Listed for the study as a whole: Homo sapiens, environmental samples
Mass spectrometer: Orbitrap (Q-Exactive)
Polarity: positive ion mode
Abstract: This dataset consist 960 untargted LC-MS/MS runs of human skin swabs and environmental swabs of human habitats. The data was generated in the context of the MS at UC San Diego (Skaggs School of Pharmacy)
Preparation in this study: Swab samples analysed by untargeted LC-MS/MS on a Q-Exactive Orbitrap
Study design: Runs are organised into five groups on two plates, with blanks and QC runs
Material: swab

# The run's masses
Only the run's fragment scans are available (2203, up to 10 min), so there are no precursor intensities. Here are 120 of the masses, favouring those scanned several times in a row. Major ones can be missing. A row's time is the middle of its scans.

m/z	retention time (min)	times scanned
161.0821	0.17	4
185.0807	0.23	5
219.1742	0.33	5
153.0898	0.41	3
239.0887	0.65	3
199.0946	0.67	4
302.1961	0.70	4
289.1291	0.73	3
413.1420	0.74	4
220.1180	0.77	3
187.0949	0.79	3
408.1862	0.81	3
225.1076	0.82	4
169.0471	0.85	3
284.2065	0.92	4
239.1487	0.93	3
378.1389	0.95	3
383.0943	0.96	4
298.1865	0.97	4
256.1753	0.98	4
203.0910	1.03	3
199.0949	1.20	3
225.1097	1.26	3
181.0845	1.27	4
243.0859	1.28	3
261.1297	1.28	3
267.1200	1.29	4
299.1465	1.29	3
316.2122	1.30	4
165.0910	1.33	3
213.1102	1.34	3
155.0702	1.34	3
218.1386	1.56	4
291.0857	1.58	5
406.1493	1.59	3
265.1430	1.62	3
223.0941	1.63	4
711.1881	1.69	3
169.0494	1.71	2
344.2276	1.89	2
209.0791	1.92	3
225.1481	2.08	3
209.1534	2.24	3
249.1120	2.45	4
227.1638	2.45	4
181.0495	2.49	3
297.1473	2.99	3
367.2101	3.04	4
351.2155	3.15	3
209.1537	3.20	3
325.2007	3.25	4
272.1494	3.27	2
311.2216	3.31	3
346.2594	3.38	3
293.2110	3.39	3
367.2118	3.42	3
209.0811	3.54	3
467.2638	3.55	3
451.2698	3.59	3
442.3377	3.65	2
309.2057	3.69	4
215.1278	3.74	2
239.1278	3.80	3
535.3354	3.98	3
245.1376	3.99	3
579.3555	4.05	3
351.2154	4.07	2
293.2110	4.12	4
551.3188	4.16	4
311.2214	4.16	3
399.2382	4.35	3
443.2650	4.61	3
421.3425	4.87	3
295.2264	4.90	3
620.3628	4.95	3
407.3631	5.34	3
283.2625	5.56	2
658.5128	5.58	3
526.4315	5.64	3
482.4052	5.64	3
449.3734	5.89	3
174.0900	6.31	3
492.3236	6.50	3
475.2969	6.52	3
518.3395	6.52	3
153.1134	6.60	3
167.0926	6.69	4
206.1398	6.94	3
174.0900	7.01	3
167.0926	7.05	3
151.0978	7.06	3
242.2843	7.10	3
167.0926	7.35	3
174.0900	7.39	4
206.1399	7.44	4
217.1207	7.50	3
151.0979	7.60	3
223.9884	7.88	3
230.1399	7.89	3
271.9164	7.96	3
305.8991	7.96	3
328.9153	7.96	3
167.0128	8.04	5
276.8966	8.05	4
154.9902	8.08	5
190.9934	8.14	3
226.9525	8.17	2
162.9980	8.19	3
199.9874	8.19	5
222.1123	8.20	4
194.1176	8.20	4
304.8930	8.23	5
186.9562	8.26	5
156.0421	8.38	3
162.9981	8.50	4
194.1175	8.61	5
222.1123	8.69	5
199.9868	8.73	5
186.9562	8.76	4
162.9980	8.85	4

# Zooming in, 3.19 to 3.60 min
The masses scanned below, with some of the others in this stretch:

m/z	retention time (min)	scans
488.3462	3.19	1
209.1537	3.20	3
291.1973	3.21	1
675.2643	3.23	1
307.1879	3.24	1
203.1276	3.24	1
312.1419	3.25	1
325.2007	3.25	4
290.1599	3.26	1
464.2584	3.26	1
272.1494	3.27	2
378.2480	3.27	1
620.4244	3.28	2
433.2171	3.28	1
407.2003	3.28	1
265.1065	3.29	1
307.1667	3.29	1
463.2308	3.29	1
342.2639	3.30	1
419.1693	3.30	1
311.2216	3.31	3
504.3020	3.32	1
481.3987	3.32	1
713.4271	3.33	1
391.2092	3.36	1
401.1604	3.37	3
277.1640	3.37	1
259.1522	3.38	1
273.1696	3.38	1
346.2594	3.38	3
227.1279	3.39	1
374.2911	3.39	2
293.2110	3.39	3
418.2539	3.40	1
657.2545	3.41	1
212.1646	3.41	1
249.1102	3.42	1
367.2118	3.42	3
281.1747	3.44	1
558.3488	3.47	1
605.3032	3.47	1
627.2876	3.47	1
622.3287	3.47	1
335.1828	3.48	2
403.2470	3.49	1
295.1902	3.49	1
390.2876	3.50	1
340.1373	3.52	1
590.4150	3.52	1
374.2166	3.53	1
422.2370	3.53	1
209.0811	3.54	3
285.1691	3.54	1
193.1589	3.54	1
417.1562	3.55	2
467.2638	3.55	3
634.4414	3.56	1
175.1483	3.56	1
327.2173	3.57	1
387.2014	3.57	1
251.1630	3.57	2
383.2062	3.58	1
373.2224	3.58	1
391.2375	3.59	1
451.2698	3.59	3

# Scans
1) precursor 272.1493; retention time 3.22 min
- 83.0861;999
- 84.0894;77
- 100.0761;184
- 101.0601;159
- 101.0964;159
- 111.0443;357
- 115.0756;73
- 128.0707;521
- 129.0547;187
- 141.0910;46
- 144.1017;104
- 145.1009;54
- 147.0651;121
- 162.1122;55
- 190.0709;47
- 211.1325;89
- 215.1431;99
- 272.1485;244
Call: Ion formula probably C13H22NO5+.
Assigned peaks: 272.1485 C13H22NO5+ precursor; 211.1325 C12H19O3+ (loss of CH3NO2); 190.0709 C7H12NO5+ (loss of C6H10); 162.1122 C7H16NO3+; 147.0651 C6H11O4+; 145.1009 C11H13+; 144.1017 C7H14NO2+; 141.0910 C8H13O2+; 129.0547 C6H9O3+; 128.0707 C6H10NO2+; 115.0756 C6H11O2+; 111.0443 C6H7O2+; 101.0964 C6H13O+; 101.0601 C5H9O2+; 100.0761 C5H10NO+; 83.0861 C6H11+

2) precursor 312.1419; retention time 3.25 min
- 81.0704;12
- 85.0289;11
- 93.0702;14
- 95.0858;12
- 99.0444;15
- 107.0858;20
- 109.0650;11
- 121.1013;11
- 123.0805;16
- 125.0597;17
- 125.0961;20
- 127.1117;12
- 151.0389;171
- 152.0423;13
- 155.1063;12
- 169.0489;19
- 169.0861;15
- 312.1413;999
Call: Ion formula probably C13H23NNaO6+. Another ion of the same compound would help confirm this.
Assigned peaks: 312.1413 C13H23NNaO6+ precursor; 169.0861 C9H13O3+; 169.0489 C8H9O4+; 155.1063 C9H15O2+; 151.0389 C8H7O3+; 127.1117 C8H15O+; 125.0597 C7H9O2+; 123.0805 C8H11O+; 121.1013 C9H13+; 109.0650 C7H9O+; 107.0858 C8H11+; 99.0444 C5H7O2+; 95.0858 C7H11+; 93.0702 C7H9+; 85.0289 C4H5O2+; 81.0704 C6H9+

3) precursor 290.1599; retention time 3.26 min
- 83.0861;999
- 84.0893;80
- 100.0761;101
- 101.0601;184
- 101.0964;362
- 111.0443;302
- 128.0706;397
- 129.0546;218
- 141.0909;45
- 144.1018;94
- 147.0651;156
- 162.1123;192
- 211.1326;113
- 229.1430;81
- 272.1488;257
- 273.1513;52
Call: Ion C13H24NO6+, likely [M+H]+ of C13H23NO6; structure open.
Assigned peaks: 272.1488 C13H22NO5+ (loss of H2O); 229.1430 C12H21O4+ (loss of CH3NO2); 211.1326 C12H19O3+ (loss of CH5NO3); 162.1123 C7H16NO3+; 147.0651 C6H11O4+; 144.1018 C7H14NO2+; 141.0909 C8H13O2+; 129.0546 C6H9O3+; 128.0706 C6H10NO2+; 111.0443 C6H7O2+; 101.0964 C6H13O+; 101.0601 C5H9O2+; 100.0761 C5H10NO+; 83.0861 C6H11+

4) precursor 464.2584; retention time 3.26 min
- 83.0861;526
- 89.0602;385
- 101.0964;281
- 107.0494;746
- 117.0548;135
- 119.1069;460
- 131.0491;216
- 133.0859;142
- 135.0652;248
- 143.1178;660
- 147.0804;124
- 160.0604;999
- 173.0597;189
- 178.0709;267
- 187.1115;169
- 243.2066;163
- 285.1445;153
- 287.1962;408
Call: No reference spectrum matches. No confident formula. Fragments with one fitting formula: 143.1178 C7H15N2O+, 119.1069 C6H15O2+, 117.0548 C5H9O3+, 107.0494 C7H7O+, 101.0964 C6H13O+, 89.0602 C4H9O2+, 83.0861 C6H11+.

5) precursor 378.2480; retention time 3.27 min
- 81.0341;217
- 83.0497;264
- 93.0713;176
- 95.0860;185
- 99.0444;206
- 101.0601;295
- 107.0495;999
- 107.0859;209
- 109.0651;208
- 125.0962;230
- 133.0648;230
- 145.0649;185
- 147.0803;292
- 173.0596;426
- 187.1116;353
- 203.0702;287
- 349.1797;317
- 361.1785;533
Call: Ion C18H36NO7+, likely [M+NH4]+ of C18H32O7; structure open. A better scan would help confirm this.
Assigned peaks: 203.0702 C12H11O3+; 187.1116 C13H15O+; 173.0596 C11H9O2+; 147.0803 C10H11O+; 145.0649 C10H9O+; 133.0648 C9H9O+; 109.0651 C7H9O+; 107.0859 C8H11+; 107.0495 C7H7O+; 101.0601 C5H9O2+; 99.0444 C5H7O2+; 95.0860 C7H11+; 83.0497 C5H7O+; 81.0341 C5H5O+

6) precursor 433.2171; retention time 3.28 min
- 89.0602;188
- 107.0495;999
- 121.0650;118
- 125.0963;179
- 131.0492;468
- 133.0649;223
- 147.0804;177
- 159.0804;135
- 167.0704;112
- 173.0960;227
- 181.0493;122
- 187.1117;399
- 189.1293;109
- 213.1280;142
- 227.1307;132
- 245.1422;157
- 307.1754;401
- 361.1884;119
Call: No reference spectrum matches. No confident formula. Fragments with one fitting formula: 121.0650 C8H9O+, 107.0495 C7H7O+, 89.0602 C4H9O2+.

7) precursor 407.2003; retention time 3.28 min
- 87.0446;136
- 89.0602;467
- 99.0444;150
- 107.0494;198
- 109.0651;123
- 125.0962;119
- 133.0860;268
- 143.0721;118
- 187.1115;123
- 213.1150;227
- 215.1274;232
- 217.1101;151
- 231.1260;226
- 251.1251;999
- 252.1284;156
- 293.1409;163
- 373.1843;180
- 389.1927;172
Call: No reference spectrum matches. No confident formula. Fragments with one fitting formula: 109.0651 C7H9O+, 107.0494 C7H7O+, 99.0444 C5H7O2+, 89.0602 C4H9O2+, 87.0446 C4H7O2+.

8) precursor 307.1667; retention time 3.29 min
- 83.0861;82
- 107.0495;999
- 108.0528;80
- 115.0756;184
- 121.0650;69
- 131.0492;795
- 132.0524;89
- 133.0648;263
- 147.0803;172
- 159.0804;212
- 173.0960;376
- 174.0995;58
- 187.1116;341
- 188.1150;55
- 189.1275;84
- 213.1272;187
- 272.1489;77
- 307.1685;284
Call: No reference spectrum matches. Ranked ion formulas (unconfirmed): C14H28O5P+ 0.37. Fragments with one fitting formula: 121.0650 C8H9O+, 115.0756 C6H11O2+, 107.0495 C7H7O+, 83.0861 C6H11+.

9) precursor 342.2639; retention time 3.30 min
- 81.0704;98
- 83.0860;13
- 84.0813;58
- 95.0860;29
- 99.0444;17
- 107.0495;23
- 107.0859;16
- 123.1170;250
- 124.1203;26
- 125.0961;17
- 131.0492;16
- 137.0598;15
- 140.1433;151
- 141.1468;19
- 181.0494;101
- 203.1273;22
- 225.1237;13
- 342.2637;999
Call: Ion formula probably C19H36NO4+.
Assigned peaks: 342.2637 C19H36NO4+ precursor; 203.1273 C10H19O4+; 140.1433 C9H18N+; 137.0598 C8H9O2+; 131.0492 C9H7O+; 123.1170 C9H15+; 107.0859 C8H11+; 107.0495 C7H7O+; 99.0444 C5H7O2+; 95.0860 C7H11+; 84.0813 C5H10N+; 83.0860 C6H11+; 81.0704 C6H9+

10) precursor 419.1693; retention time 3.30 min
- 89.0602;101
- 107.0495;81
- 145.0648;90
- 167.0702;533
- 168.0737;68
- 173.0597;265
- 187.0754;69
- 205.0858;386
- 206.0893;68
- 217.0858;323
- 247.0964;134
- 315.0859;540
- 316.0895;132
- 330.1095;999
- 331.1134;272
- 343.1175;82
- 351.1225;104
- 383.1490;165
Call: Likely syringaresinol, COc1cc(C2OCC3C(c4cc(OC)c(O)c(OC)c4)OCC23)cc(OC)c1O or a close isomer (C22H26O8, [M+H]+).
Structure candidates for C22H26O8 [M+H]+, most likely first: syringaresinol, COc1cc(C2OCC3C(c4cc(OC)c(O)c(OC)c4)OCC23)cc(OC)c1O 0.33; none of these 0.67
Assigned peaks: 383.1490 C22H23O6+ (loss of 2 H2O); 351.1225 C21H19O5+; 343.1175 C19H19O6+ (loss of C3H8O2); 330.1095 C18H18O6+•; 315.0859 C17H15O6+; 247.0964 C14H15O4+; 217.0858 C13H13O3+; 205.0858 C12H13O3+; 187.0754 C12H11O2+; 173.0597 C11H9O2+; 167.0702 C9H11O3+; 145.0648 C10H9O+; 107.0495 C7H7O+; 89.0602 C4H9O2+

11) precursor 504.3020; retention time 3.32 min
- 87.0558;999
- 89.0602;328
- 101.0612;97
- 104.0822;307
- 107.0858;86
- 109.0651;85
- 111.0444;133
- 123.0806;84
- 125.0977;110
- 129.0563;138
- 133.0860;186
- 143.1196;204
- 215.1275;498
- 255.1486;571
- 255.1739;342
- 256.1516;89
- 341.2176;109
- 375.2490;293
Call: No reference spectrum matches. Ranked ion formulas (unconfirmed): C22H42N5O8+ 0.10. Fragments with one fitting formula: 123.0806 C8H11O+, 111.0444 C6H7O2+, 109.0651 C7H9O+, 107.0858 C8H11+, 104.0822 C3H10N3O+, 89.0602 C4H9O2+, 87.0558 C3H7N2O+.

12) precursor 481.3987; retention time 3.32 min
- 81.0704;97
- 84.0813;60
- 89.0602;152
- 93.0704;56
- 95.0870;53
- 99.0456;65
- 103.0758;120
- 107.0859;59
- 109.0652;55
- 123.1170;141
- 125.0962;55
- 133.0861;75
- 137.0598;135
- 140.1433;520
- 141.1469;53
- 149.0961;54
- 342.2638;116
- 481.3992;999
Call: Ion C28H53N2O4+, likely [M+H]+ of C28H52N2O4; structure open.
Structure candidates for C28H52N2O4 [M+H]+, most likely first: Bis(2,2,6,6-tetramethyl-4-piperidyl)sebacate, CC1(C)CC(OC(=O)CCCCCCCCC(=O)OC2CC(C)(C)NC(C)(C)C2)CC(C)(C)N1 0.16; CC1(C)CC(OC(=O)C(CCCCCCCC(=O)O)C2CC(C)(C)NC(C)(C)C2)CC(C)(C)N1 0.04; bis(2,2,4,6-tetramethylpiperidin-4-yl) decanedioate, CC1CC(C)(OC(=O)CCCCCCCCC(=O)OC2(C)CC(C)NC(C)(C)C2)CC(C)(C)N1 0.03; bis(2,2,6,6-tetramethylpiperidin-3-yl) decanedioate, CC1(C)CCC(OC(=O)CCCCCCCCC(=O)OC2CCC(C)(C)NC2(C)C)C(C)(C)N1 0.03; none of these 0.74
Assigned peaks: 481.3992 C28H53N2O4+ precursor; 342.2638 C19H36NO4+; 149.0961 C10H13O+; 140.1433 C9H18N+; 137.0598 C8H9O2+; 123.1170 C9H15+; 109.0652 C7H9O+; 107.0859 C8H11+; 103.0758 C5H11O2+; 93.0704 C7H9+; 84.0813 C5H10N+; 81.0704 C6H9+

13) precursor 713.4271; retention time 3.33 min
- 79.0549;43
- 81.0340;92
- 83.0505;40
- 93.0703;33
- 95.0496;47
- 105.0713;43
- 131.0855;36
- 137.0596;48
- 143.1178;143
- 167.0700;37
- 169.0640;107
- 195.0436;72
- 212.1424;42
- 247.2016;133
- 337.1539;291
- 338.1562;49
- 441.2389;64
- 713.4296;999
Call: Ion formula probably C32H66NaO15+. Another ion of the same compound would help confirm this.

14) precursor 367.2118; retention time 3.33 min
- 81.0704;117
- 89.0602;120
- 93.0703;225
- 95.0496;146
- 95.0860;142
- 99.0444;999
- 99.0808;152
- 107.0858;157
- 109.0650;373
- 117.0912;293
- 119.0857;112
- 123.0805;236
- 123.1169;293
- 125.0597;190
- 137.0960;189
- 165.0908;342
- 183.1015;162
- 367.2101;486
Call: Ion formula probably C20H31O6+. A better scan would help confirm this.
Assigned peaks: 367.2101 C20H31O6+ precursor; 183.1015 C10H15O3+; 165.0908 C10H13O2+; 137.0960 C9H13O+; 125.0597 C7H9O2+; 123.1169 C9H15+; 123.0805 C8H11O+; 119.0857 C9H11+; 117.0912 C6H13O2+; 109.0650 C7H9O+; 107.0858 C8H11+; 99.0808 C6H11O+; 99.0444 C5H7O2+; 95.0860 C7H11+; 95.0496 C6H7O+; 93.0703 C7H9+; 89.0602 C4H9O2+; 81.0704 C6H9+

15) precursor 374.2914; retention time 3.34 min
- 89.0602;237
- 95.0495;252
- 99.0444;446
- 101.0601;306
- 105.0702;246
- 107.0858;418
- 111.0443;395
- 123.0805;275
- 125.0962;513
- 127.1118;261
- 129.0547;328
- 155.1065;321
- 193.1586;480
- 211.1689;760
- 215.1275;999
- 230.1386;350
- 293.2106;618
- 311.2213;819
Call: Ion formula probably C20H40NO5+. A better scan would help confirm this.
Assigned peaks: 311.2213 C18H31O4+; 293.2106 C18H29O3+; 230.1386 C11H20NO4+; 215.1275 C11H19O4+; 211.1689 C13H23O2+; 193.1586 C13H21O+; 155.1065 C9H15O2+; 129.0547 C6H9O3+; 127.1118 C8H15O+; 123.0805 C8H11O+; 111.0443 C6H7O2+; 107.0858 C8H11+; 105.0702 C8H9+; 101.0601 C5H9O2+; 99.0444 C5H7O2+; 95.0495 C6H7O+

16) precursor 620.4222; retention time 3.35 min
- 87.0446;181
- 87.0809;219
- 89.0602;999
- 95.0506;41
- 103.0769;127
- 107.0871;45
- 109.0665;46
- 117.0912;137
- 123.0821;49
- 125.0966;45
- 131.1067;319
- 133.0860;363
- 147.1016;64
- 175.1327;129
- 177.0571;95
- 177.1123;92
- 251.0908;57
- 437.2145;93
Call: Ion C28H62NO13+, likely [M+NH4]+ of C28H58O13; structure open. A better scan would help confirm this.
Structure candidates for C28H58O13 [M+NH4]+, most likely first: CCCOCCOCCOCCOCCOCCOCCOCCOCCOCCOCCOCCOCCOC 0.29; COCCOCCOCCOCCOCCOCCOCCOCCOCCOCCOCCOCCOC(C)C 0.25; none of these 0.46
Assigned peaks: 251.0908 C13H15O5+; 177.1123 C8H17O4+; 175.1327 C9H19O3+; 147.1016 C7H15O3+; 131.1067 C7H15O2+; 117.0912 C6H13O2+; 89.0602 C4H9O2+; 87.0809 C5H11O+; 87.0446 C4H7O2+

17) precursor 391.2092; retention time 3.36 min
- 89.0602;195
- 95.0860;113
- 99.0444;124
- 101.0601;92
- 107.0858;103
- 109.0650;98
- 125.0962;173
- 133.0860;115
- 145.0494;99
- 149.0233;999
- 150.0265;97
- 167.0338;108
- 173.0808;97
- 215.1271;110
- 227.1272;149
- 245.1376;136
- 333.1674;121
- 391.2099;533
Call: Ion formula probably C20H32NaO6+. A better scan would help confirm this.
Assigned peaks: 391.2099 C20H32NaO6+ precursor; 333.1674 C17H26NaO5+ (loss of C3H6O); 227.1272 C12H19O4+; 215.1271 C11H19O4+; 173.0808 C8H13O4+; 167.0338 C8H7O4+; 149.0233 C8H5O3+; 145.0494 C6H9O4+; 109.0650 C7H9O+; 107.0858 C8H11+; 101.0601 C5H9O2+; 99.0444 C5H7O2+; 95.0860 C7H11+; 89.0602 C4H9O2+

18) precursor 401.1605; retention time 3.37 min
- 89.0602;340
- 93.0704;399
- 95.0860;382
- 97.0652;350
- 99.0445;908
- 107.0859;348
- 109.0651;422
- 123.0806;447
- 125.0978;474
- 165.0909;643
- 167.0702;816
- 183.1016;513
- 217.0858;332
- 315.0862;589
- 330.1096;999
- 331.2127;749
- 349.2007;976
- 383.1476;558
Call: Ion formula probably C22H25O7+.
Assigned peaks: 330.1096 C18H18O6+•; 315.0862 C17H15O6+ (loss of C5H10O); 217.0858 C13H13O3+; 183.1016 C10H15O3+; 167.0702 C9H11O3+; 165.0909 C10H13O2+; 123.0806 C8H11O+; 109.0651 C7H9O+; 107.0859 C8H11+; 99.0445 C5H7O2+; 97.0652 C6H9O+; 95.0860 C7H11+; 93.0704 C7H9+; 89.0602 C4H9O2+

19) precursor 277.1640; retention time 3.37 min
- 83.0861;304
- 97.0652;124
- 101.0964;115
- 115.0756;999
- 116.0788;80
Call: Ion C13H25O6+, likely [M+H]+ of C13H24O6; structure open.
Assigned peaks: 115.0756 C6H11O2+; 101.0964 C6H13O+; 97.0652 C6H9O+; 83.0861 C6H11+

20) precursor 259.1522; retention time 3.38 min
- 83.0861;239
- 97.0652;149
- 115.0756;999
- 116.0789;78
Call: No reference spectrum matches. No confident formula. Fragments with one fitting formula: 83.0861 C6H11+.

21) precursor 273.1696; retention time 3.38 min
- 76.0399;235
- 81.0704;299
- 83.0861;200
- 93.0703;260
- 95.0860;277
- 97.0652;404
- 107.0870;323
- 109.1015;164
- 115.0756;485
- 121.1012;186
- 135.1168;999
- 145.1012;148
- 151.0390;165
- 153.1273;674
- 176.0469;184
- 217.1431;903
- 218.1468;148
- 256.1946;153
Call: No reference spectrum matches. No confident formula. Fragments with one fitting formula: 153.1273 C10H17O+, 135.1168 C10H15+, 121.1012 C9H13+, 115.0756 C6H11O2+, 109.1015 C8H13+, 97.0652 C6H9O+, 95.0860 C7H11+, 93.0703 C7H9+, 83.0861 C6H11+, 81.0704 C6H9+.

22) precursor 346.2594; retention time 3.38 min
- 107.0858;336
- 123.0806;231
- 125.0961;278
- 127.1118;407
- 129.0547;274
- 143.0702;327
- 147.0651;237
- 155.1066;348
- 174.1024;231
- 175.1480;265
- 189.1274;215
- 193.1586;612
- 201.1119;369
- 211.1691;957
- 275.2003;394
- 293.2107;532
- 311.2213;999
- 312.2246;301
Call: Ion C18H36NO5+, likely [M+NH4]+ of C18H32O5; structure open.
Assigned peaks: 311.2213 C18H31O4+ (loss of H2O + NH3); 293.2107 C18H29O3+ (loss of 2 H2O + NH3); 275.2003 C18H27O2+; 211.1691 C13H23O2+; 201.1119 C10H17O4+; 189.1274 C13H17O+; 175.1480 C13H19+; 155.1066 C9H15O2+; 147.0651 C6H11O4+; 143.0702 C7H11O3+; 129.0547 C6H9O3+; 127.1118 C8H15O+; 123.0806 C8H11O+; 107.0858 C8H11+

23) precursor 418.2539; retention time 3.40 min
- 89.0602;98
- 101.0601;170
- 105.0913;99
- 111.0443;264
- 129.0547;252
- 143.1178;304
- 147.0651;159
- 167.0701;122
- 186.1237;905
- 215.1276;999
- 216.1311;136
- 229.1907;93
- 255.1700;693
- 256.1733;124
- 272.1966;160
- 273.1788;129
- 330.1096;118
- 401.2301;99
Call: Ion C19H36N3O7+; neutral C19H35N3O7, RDBE 4; structure open.
Assigned peaks: 401.2301 C19H33N2O7+ (loss of NH3); 272.1966 C13H26N3O3+; 255.1700 C13H23N2O3+; 229.1907 C12H25N2O2+; 215.1276 C11H19O4+; 186.1237 C8H16N3O2+; 167.0701 C9H11O3+; 147.0651 C6H11O4+; 143.1178 C7H15N2O+; 129.0547 C6H9O3+; 111.0443 C6H7O2+; 105.0913 C5H13O2+; 101.0601 C5H9O2+; 89.0602 C4H9O2+

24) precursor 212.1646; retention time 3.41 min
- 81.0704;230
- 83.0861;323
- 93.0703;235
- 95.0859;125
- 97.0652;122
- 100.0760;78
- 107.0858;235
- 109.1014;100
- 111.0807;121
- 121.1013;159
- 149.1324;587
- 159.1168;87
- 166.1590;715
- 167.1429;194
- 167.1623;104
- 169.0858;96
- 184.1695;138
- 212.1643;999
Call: Composition C12H22NO2+; not identified further.
Assigned peaks: 212.1643 C12H22NO2+ precursor; 184.1695 C11H22NO+ (loss of CO); 167.1429 C11H19O+ (loss of CH3NO); 166.1590 C11H20N+ (loss of CH2O2); 159.1168 C12H15+ (loss of 2 H2O + NH3); 149.1324 C11H17+ (loss of CH5NO2); 121.1013 C9H13+ (loss of C3H9NO2); 111.0807 C7H11O+; 109.1014 C8H13+; 107.0858 C8H11+; 100.0760 C5H10NO+; 97.0652 C6H9O+; 95.0859 C7H11+; 93.0703 C7H9+; 83.0861 C6H11+; 81.0704 C6H9+

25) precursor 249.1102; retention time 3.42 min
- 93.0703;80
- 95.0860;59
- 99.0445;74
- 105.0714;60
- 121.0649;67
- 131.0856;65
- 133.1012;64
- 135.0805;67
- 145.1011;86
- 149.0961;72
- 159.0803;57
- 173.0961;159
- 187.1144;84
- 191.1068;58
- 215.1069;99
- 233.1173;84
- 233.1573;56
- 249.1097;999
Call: Ion C12H18NaO4+, likely [M+Na]+ of C12H18O4; structure open. A better scan would help confirm this.
Assigned peaks: 249.1097 C12H18NaO4+ precursor; 191.1068 C12H15O2+; 173.0961 C12H13O+; 159.0803 C11H11O+; 149.0961 C10H13O+; 145.1011 C11H13+; 135.0805 C9H11O+; 131.0856 C10H11+; 121.0649 C8H9O+; 99.0445 C5H7O2+; 95.0860 C7H11+; 93.0703 C7H9+

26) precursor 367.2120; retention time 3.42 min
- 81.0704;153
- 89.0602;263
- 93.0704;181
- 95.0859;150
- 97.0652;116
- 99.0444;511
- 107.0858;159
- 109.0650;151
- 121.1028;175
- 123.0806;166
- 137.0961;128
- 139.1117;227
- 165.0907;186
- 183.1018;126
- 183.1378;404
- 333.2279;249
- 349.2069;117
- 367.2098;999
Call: Ion formula probably C20H31O6+. A better scan would help confirm this.
Assigned peaks: 367.2098 C20H31O6+ precursor; 183.1378 C11H19O2+; 183.1018 C10H15O3+; 165.0907 C10H13O2+; 139.1117 C9H15O+; 137.0961 C9H13O+; 123.0806 C8H11O+; 109.0650 C7H9O+; 107.0858 C8H11+; 99.0444 C5H7O2+; 97.0652 C6H9O+; 95.0859 C7H11+; 93.0704 C7H9+; 89.0602 C4H9O2+; 81.0704 C6H9+

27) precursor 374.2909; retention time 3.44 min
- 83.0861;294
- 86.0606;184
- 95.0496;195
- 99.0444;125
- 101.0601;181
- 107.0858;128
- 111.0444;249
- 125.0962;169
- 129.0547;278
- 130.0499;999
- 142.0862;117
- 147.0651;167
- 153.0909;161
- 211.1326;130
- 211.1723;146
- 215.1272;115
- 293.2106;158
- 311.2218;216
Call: Ion formula probably C20H40NO5+.
Assigned peaks: 311.2218 C18H31O4+; 293.2106 C18H29O3+; 215.1272 C11H19O4+; 153.0909 C9H13O2+; 147.0651 C6H11O4+; 142.0862 C7H12NO2+; 130.0499 C5H8NO3+; 129.0547 C6H9O3+; 111.0444 C6H7O2+; 107.0858 C8H11+; 101.0601 C5H9O2+; 99.0444 C5H7O2+; 95.0496 C6H7O+; 86.0606 C4H8NO+; 83.0861 C6H11+

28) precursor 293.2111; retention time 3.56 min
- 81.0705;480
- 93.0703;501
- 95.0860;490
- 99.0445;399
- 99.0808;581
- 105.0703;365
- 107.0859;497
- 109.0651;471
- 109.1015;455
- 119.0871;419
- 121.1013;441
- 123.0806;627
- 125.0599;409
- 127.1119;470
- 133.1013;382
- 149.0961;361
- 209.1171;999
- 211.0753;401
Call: Comes out with scan 22, and the two masses fit one molecule, C18H32O5, as [M+NH4]+ there and [M+H-2H2O]+ here. So this ion is probably C18H29O3+.
Assigned peaks: 209.1171 C12H17O3+ (loss of C6H12); 149.0961 C10H13O+; 127.1119 C8H15O+; 125.0599 C7H9O2+; 123.0806 C8H11O+; 121.1013 C9H13+; 109.1015 C8H13+; 109.0651 C7H9O+; 107.0859 C8H11+; 105.0703 C8H9+; 99.0808 C6H11O+; 99.0445 C5H7O2+; 95.0860 C7H11+; 93.0703 C7H9+; 81.0705 C6H9+

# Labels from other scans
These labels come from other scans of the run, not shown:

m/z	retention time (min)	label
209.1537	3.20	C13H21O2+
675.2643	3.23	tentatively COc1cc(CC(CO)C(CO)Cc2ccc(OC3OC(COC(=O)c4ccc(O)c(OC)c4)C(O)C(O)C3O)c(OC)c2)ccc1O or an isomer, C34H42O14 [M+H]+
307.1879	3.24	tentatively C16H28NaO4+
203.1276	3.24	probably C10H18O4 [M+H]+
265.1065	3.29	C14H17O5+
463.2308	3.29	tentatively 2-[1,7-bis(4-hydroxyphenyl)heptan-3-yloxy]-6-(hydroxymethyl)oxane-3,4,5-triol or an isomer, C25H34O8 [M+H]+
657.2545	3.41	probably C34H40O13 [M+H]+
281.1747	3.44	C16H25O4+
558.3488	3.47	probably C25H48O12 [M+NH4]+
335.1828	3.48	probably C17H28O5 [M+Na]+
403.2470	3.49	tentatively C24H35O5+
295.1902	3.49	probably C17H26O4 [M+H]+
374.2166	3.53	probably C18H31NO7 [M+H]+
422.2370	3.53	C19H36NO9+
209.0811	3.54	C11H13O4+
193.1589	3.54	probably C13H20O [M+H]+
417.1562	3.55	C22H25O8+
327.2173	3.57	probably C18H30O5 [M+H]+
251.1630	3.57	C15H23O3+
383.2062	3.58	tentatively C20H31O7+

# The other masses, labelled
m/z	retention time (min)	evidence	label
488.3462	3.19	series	likely an ethoxylated polymer, in a series with steps of C2H4O
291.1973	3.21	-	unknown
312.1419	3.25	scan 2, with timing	probably [M+Na]+ of the molecule that gives 290.1599 (C13H23NO6)
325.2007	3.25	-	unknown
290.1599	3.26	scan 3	probably C13H23NO6 [M+H]+
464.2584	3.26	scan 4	unknown
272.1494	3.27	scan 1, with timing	probably [M+H-H2O]+ of the molecule that gives 290.1599 (C13H23NO6)
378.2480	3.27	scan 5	probably C18H32O7 [M+NH4]+
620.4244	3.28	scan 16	probably C28H58O13 [M+NH4]+, in a PEG-type series, so probably a contaminant
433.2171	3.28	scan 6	unknown
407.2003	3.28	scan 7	unknown
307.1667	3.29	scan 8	unknown
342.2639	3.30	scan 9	tentatively C19H36NO4+
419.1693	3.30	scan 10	likely syringaresinol or an isomer, C22H26O8 [M+H]+
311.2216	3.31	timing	probably [M+H-H2O]+ of the molecule that gives 346.2594 (C18H32O5)
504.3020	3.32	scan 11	unknown
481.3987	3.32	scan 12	probably C28H52N2O4 [M+H]+
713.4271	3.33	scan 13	tentatively C32H66NaO15+
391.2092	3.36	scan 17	tentatively C20H32NaO6+
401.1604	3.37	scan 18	tentatively C22H25O7+
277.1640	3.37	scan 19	probably C13H24O6 [M+H]+
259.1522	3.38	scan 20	unknown
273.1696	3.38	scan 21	unknown
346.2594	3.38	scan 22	probably C18H32O5 [M+NH4]+
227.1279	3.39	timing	probably [M+H]+ of the molecule that gives 249.1102 (C12H18O4)
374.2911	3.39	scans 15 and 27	tentatively C20H40NO5+
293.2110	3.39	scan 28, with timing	probably [M+H-2H2O]+ of the molecule that gives 346.2594 (C18H32O5)
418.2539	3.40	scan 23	C19H36N3O7+
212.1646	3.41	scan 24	C12H22NO2+
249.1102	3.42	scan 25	probably C12H18O4 [M+Na]+
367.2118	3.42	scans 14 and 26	tentatively C20H31O6+
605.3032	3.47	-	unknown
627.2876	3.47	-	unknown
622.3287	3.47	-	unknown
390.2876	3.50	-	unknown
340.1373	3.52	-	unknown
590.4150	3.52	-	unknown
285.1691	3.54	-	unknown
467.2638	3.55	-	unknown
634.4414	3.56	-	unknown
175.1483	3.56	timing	probably [M+H-H2O]+ of the molecule that gives 193.1589 (C13H20O)
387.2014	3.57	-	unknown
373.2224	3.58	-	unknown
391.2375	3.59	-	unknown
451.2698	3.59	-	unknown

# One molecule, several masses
- At 3.26 min, 3 masses probably come from one molecule, C13H23NO6: 290.1599 [M+H]+, 312.1419 [M+Na]+ and 272.1494 [M+H-H2O]+.
- At 3.38 min, 3 masses probably come from one molecule, C18H32O5: 346.2594 [M+NH4]+, 311.2216 [M+H-H2O]+ and 293.2110 [M+H-2H2O]+.
- At 3.42 min, 2 masses probably come from one molecule, C12H18O4: 249.1102 [M+Na]+ and 227.1279 [M+H]+.
- At 3.54 min, 2 masses probably come from one molecule, C13H20O: 193.1589 [M+H]+ and 175.1483 [M+H-H2O]+.